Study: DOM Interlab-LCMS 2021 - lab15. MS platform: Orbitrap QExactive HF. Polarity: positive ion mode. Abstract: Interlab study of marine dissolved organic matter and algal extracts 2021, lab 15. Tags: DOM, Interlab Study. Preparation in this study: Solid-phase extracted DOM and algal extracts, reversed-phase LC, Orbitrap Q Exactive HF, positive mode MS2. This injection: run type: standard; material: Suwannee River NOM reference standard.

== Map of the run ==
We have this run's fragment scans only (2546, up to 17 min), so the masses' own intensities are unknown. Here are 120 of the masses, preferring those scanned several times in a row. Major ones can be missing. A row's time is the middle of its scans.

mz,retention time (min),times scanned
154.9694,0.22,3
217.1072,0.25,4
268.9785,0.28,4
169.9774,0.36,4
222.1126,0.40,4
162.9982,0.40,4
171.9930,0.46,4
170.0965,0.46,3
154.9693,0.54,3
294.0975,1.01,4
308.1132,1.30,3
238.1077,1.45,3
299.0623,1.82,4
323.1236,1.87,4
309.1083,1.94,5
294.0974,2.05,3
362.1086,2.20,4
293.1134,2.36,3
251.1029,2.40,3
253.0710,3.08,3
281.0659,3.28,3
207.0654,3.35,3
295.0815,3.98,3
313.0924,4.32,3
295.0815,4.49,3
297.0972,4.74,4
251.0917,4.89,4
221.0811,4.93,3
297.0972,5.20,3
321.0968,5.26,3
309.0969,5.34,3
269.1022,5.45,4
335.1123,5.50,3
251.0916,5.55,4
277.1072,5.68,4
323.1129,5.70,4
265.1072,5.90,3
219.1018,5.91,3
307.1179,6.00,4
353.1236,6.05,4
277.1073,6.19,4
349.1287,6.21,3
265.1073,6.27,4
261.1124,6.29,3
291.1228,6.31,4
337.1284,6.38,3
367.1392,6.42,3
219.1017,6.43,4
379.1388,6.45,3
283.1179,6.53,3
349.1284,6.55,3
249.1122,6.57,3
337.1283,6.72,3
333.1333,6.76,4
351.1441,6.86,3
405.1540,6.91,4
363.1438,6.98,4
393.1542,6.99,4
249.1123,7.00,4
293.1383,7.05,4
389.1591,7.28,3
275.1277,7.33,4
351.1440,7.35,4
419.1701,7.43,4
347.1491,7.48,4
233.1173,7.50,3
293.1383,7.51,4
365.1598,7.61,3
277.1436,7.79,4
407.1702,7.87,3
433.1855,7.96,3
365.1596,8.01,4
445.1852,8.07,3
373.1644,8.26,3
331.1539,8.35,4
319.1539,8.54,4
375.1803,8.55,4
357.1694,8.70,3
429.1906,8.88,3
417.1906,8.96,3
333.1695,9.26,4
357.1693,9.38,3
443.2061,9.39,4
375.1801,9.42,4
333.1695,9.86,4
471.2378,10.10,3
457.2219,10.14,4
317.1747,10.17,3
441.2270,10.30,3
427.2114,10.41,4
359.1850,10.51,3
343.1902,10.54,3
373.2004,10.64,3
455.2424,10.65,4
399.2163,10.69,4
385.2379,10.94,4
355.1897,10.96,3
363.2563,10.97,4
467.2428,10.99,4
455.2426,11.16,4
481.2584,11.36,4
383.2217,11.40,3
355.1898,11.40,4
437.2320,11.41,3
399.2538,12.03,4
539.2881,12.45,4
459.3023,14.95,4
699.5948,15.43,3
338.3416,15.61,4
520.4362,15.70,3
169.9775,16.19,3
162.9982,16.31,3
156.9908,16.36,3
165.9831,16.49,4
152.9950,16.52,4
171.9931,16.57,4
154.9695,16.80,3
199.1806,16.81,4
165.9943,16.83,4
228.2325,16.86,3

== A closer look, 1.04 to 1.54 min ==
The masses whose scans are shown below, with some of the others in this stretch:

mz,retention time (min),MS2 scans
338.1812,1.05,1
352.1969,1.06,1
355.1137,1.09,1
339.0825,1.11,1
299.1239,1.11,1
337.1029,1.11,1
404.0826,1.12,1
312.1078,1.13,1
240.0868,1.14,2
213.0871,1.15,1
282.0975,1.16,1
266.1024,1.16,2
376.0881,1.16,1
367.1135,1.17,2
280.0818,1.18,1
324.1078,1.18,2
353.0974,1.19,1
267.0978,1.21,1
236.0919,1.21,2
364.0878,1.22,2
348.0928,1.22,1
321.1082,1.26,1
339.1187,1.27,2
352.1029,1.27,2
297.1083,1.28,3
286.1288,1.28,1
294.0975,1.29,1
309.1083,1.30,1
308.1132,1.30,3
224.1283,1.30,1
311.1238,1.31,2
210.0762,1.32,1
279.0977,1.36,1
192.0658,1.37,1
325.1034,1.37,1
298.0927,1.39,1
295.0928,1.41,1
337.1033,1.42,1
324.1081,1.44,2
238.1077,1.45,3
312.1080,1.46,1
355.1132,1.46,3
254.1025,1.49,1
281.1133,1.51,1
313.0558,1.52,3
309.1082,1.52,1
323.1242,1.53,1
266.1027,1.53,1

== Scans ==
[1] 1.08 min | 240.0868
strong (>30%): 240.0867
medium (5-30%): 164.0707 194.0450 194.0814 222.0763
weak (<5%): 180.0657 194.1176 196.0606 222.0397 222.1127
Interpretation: Ion formula C11H14NO5+; adduct and structure open. Estimated probability 1.00.

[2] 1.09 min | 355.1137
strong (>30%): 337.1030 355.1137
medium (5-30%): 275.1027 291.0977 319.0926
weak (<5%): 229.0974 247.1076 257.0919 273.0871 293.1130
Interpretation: Likely formula C15H18N2O8 ([M+H]+, ion C15H19N2O8+).

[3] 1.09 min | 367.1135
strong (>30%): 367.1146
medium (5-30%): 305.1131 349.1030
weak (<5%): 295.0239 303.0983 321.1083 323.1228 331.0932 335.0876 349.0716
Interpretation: Ranked ion formulas (unconfirmed): C17H20FN2O4S+, score 0.24. Precursor loses CH4O to 335.0876, 2 H2O to 331.0932, CH2O2 to 321.1083, CH2O2 + H2O to 303.0983.

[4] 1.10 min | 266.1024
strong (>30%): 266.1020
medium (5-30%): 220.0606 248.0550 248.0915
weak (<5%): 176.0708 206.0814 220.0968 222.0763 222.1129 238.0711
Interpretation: Ion formula C13H16NO5+; adduct and structure open. Possibly formed in the source. Estimated probability 1.00.

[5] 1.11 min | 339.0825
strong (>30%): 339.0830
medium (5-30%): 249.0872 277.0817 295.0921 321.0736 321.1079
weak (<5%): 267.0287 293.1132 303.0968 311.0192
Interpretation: Best ion formula, uncertain: C14H15N2O8+.

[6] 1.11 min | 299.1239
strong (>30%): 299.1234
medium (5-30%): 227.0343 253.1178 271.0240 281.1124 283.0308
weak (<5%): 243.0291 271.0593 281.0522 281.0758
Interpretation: Best ion formula, uncertain: C13H19N2O6+. Another ion of the same compound would help confirm this.

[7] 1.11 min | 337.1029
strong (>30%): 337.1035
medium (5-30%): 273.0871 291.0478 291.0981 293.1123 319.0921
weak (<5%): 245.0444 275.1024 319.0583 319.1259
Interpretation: Ion formula C15H17N2O7+; adduct and structure open. Another ion of the same compound would help confirm this.

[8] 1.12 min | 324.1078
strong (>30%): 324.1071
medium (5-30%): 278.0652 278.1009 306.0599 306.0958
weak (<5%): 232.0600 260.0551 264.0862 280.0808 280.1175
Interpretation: No confident match or formula.

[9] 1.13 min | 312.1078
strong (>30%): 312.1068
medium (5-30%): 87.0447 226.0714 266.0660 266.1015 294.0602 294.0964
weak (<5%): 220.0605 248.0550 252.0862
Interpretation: Precursor loses C2H6O to 266.0660. Small ions: 87.0447 C4H7O2+.

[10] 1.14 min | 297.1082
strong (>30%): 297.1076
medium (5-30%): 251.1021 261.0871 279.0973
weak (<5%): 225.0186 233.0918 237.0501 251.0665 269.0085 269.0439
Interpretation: Precursor loses 2 H2O to 261.0871, C2H6O to 251.0665.

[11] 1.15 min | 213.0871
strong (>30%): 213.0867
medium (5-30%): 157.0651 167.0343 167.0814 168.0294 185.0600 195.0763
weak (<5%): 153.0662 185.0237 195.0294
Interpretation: Likely formula C9H12N2O4 ([M+H]+, ion C9H13N2O4+). Estimated probability 0.75.
Candidates for C9H12N2O4 [M+H]+, with the chance of each:
O=C(O)CC1NC(=O)C2CCCN2C1=O: 0.08
3-[3-(2-carboxyethyl)imidazol-3-ium-1-yl]propanoic acid, O=C([O-])CC[n+]1ccn(CCC(=O)O)c1: 0.03
none of these: 0.89

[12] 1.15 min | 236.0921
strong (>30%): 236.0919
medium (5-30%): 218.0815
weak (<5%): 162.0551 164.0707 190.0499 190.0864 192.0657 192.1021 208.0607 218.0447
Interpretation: Ion formula C12H14NO4+; adduct and structure open. Estimated probability 0.99.

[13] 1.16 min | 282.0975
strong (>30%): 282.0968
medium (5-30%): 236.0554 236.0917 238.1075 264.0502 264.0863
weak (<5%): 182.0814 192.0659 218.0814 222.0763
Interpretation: Likely formula C13H15NO6 ([M+H]+, ion C13H16NO6+). Estimated probability 0.92.

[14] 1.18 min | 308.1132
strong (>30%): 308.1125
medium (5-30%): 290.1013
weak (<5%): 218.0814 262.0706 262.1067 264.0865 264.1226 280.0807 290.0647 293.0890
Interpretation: Best ion formula, uncertain: C15H18NO6+.

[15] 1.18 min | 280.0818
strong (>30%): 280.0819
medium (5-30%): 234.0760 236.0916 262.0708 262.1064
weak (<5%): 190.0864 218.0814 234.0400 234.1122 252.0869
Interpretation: Likely formula C13H13NO6 ([M+H]+, ion C13H14NO6+).

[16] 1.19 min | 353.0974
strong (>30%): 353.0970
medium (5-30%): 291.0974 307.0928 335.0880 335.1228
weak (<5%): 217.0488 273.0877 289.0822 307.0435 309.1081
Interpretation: Precursor loses H2O to 335.0880, CO2 to 309.1081, CH2O2 to 307.0928, CH2O2 + H2O to 289.0822.

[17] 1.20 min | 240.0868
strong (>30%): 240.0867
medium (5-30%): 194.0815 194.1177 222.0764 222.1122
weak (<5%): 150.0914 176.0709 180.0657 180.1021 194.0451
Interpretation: Ion formula C11H14NO5+; adduct and structure open. Estimated probability 1.00.

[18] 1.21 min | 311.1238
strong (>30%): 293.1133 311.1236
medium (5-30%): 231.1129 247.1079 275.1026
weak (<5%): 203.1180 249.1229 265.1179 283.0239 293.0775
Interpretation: Likely formula C14H18N2O6 ([M+H]+, ion C14H19N2O6+).

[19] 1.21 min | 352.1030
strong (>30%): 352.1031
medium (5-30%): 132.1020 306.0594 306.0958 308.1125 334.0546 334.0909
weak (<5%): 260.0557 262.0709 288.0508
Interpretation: Best ion formula, uncertain: C16H18NO8+.

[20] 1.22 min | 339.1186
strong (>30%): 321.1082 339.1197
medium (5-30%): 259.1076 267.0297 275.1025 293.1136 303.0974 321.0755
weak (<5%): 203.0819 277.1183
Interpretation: Likely formula C15H18N2O7 ([M+H]+, ion C15H19N2O7+). Estimated probability 0.83.

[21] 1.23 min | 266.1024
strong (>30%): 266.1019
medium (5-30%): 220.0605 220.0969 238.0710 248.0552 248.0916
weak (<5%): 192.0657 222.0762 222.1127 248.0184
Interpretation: Ion formula C13H16NO5+; adduct and structure open. Estimated probability 1.00.

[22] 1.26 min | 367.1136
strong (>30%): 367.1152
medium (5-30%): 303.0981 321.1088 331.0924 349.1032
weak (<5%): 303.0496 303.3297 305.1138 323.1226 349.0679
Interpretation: Best ion formula, uncertain: C16H19N2O8+. Estimated probability 0.57.

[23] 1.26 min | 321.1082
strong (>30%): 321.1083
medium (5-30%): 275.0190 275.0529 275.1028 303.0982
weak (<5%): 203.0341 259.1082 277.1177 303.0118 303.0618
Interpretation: Comes out with scan 20, and together they fit one molecule, C15H18N2O7, as [M+H]+ there and [M+H-H2O]+ here. So this ion is probably C15H17N2O6+.

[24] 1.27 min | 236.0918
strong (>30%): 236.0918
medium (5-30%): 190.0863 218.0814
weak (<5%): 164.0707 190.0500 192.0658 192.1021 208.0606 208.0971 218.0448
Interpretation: Ion formula C12H14NO4+; adduct and structure open. Estimated probability 0.99.

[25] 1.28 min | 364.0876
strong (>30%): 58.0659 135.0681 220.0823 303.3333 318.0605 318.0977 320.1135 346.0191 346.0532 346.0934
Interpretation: Small ions: 58.0659 C3H8N+.

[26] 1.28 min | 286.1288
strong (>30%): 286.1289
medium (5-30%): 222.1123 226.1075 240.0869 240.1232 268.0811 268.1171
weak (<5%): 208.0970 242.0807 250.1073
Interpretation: Best ion formula, uncertain: C13H20NO6+. Estimated probability 0.85.

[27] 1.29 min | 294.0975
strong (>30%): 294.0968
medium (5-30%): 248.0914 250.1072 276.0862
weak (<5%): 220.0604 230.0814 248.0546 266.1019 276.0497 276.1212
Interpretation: Likely formula C14H15NO6 ([M+H]+, ion C14H16NO6+).

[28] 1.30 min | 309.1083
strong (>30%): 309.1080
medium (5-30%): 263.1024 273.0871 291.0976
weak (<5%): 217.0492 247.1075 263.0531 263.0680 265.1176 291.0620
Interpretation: Best ion formula, uncertain: C14H17N2O6+.

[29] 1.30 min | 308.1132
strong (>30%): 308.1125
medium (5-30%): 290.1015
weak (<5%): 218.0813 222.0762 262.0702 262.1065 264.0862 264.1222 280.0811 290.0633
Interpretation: Best ion formula, uncertain: C15H18NO6+.

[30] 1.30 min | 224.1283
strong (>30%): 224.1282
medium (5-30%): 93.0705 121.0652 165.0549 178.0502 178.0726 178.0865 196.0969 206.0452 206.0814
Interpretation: Ion formula C12H18NO3+; adduct and structure open. Estimated probability 0.96.

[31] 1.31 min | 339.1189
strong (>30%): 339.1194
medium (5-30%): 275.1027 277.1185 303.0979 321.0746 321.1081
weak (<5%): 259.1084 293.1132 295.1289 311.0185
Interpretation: Best ion formula, uncertain: C15H19N2O7+.

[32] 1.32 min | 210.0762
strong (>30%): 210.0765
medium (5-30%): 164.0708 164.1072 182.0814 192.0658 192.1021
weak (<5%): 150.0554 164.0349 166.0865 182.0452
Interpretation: Likely formula C10H11NO4 ([M+H]+, ion C10H12NO4+). Estimated probability 0.85.

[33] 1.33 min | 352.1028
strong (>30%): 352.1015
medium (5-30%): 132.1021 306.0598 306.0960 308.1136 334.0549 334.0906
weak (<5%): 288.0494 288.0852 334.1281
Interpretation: Precursor loses CO2 to 308.1136. Small ions: 132.1021 C6H14NO2+.

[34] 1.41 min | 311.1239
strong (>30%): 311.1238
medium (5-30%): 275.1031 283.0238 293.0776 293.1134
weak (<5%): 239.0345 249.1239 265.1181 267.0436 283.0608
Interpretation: Likely formula C14H18N2O6 ([M+H]+, ion C14H19N2O6+). Estimated probability 0.71.

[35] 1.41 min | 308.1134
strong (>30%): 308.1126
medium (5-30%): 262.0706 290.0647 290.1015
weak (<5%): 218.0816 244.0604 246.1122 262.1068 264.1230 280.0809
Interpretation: Best ion formula, uncertain: C15H18NO6+.

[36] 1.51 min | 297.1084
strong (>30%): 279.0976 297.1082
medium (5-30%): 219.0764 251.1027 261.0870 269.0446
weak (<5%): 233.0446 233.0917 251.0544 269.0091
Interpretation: Best ion formula, uncertain: C13H17N2O6+.

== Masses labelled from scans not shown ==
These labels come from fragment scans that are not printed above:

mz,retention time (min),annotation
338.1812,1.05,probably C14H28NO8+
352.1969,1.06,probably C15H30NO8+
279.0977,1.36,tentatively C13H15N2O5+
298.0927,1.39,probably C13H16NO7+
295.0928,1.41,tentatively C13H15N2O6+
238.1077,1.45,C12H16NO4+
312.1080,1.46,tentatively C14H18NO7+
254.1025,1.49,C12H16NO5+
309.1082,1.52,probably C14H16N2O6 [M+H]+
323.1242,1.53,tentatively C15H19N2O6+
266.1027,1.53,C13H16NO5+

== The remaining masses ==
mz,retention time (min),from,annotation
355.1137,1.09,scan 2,probably C15H18N2O8 [M+H]+
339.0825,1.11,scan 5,tentatively C14H15N2O8+
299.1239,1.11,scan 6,tentatively C13H19N2O6+
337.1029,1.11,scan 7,probably C15H17N2O7+
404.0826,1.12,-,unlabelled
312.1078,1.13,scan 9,unlabelled
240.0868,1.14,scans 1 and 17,C11H14NO5+
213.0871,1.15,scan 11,probably C9H12N2O4 [M+H]+
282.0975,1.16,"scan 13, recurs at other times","probably C13H15NO6 [M+H]+ (perhaps background, or a peak's tail)"
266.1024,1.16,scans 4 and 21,C13H16NO5+
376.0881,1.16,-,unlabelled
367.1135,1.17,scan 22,tentatively C16H19N2O8+
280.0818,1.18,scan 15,probably C13H13NO6 [M+H]+
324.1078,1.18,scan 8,unlabelled
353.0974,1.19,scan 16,unlabelled
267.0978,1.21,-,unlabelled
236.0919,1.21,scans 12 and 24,C12H14NO4+
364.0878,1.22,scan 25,unlabelled
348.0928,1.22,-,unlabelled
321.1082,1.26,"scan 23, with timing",probably [M+H-H2O]+ of the molecule that gives 339.1187 (C15H18N2O7)
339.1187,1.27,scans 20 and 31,probably C15H18N2O7 [M+H]+
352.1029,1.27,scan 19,tentatively C16H18NO8+
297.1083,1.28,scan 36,tentatively C13H17N2O6+
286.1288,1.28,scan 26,tentatively C13H20NO6+
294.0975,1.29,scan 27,probably C14H15NO6 [M+H]+
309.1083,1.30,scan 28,tentatively C14H17N2O6+
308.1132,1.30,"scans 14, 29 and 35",tentatively C15H18NO6+
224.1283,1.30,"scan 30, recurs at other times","C12H18NO3+ (perhaps background, or a peak's tail)"
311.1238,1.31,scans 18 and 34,probably C14H18N2O6 [M+H]+
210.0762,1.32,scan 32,probably C10H11NO4 [M+H]+
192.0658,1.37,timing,probably [M+H-H2O]+ of the molecule that gives 210.0762 (C10H11NO4)
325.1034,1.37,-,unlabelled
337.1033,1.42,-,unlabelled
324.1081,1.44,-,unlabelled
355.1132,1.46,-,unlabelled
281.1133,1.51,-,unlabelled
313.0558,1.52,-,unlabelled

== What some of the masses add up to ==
- At 1.27 min, 2 masses probably come from one molecule, C15H18N2O7: 339.1187 [M+H]+ and 321.1082 [M+H-H2O]+.
- At 1.32 min, 2 masses probably come from one molecule, C10H11NO4: 210.0762 [M+H]+ and 192.0658 [M+H-H2O]+.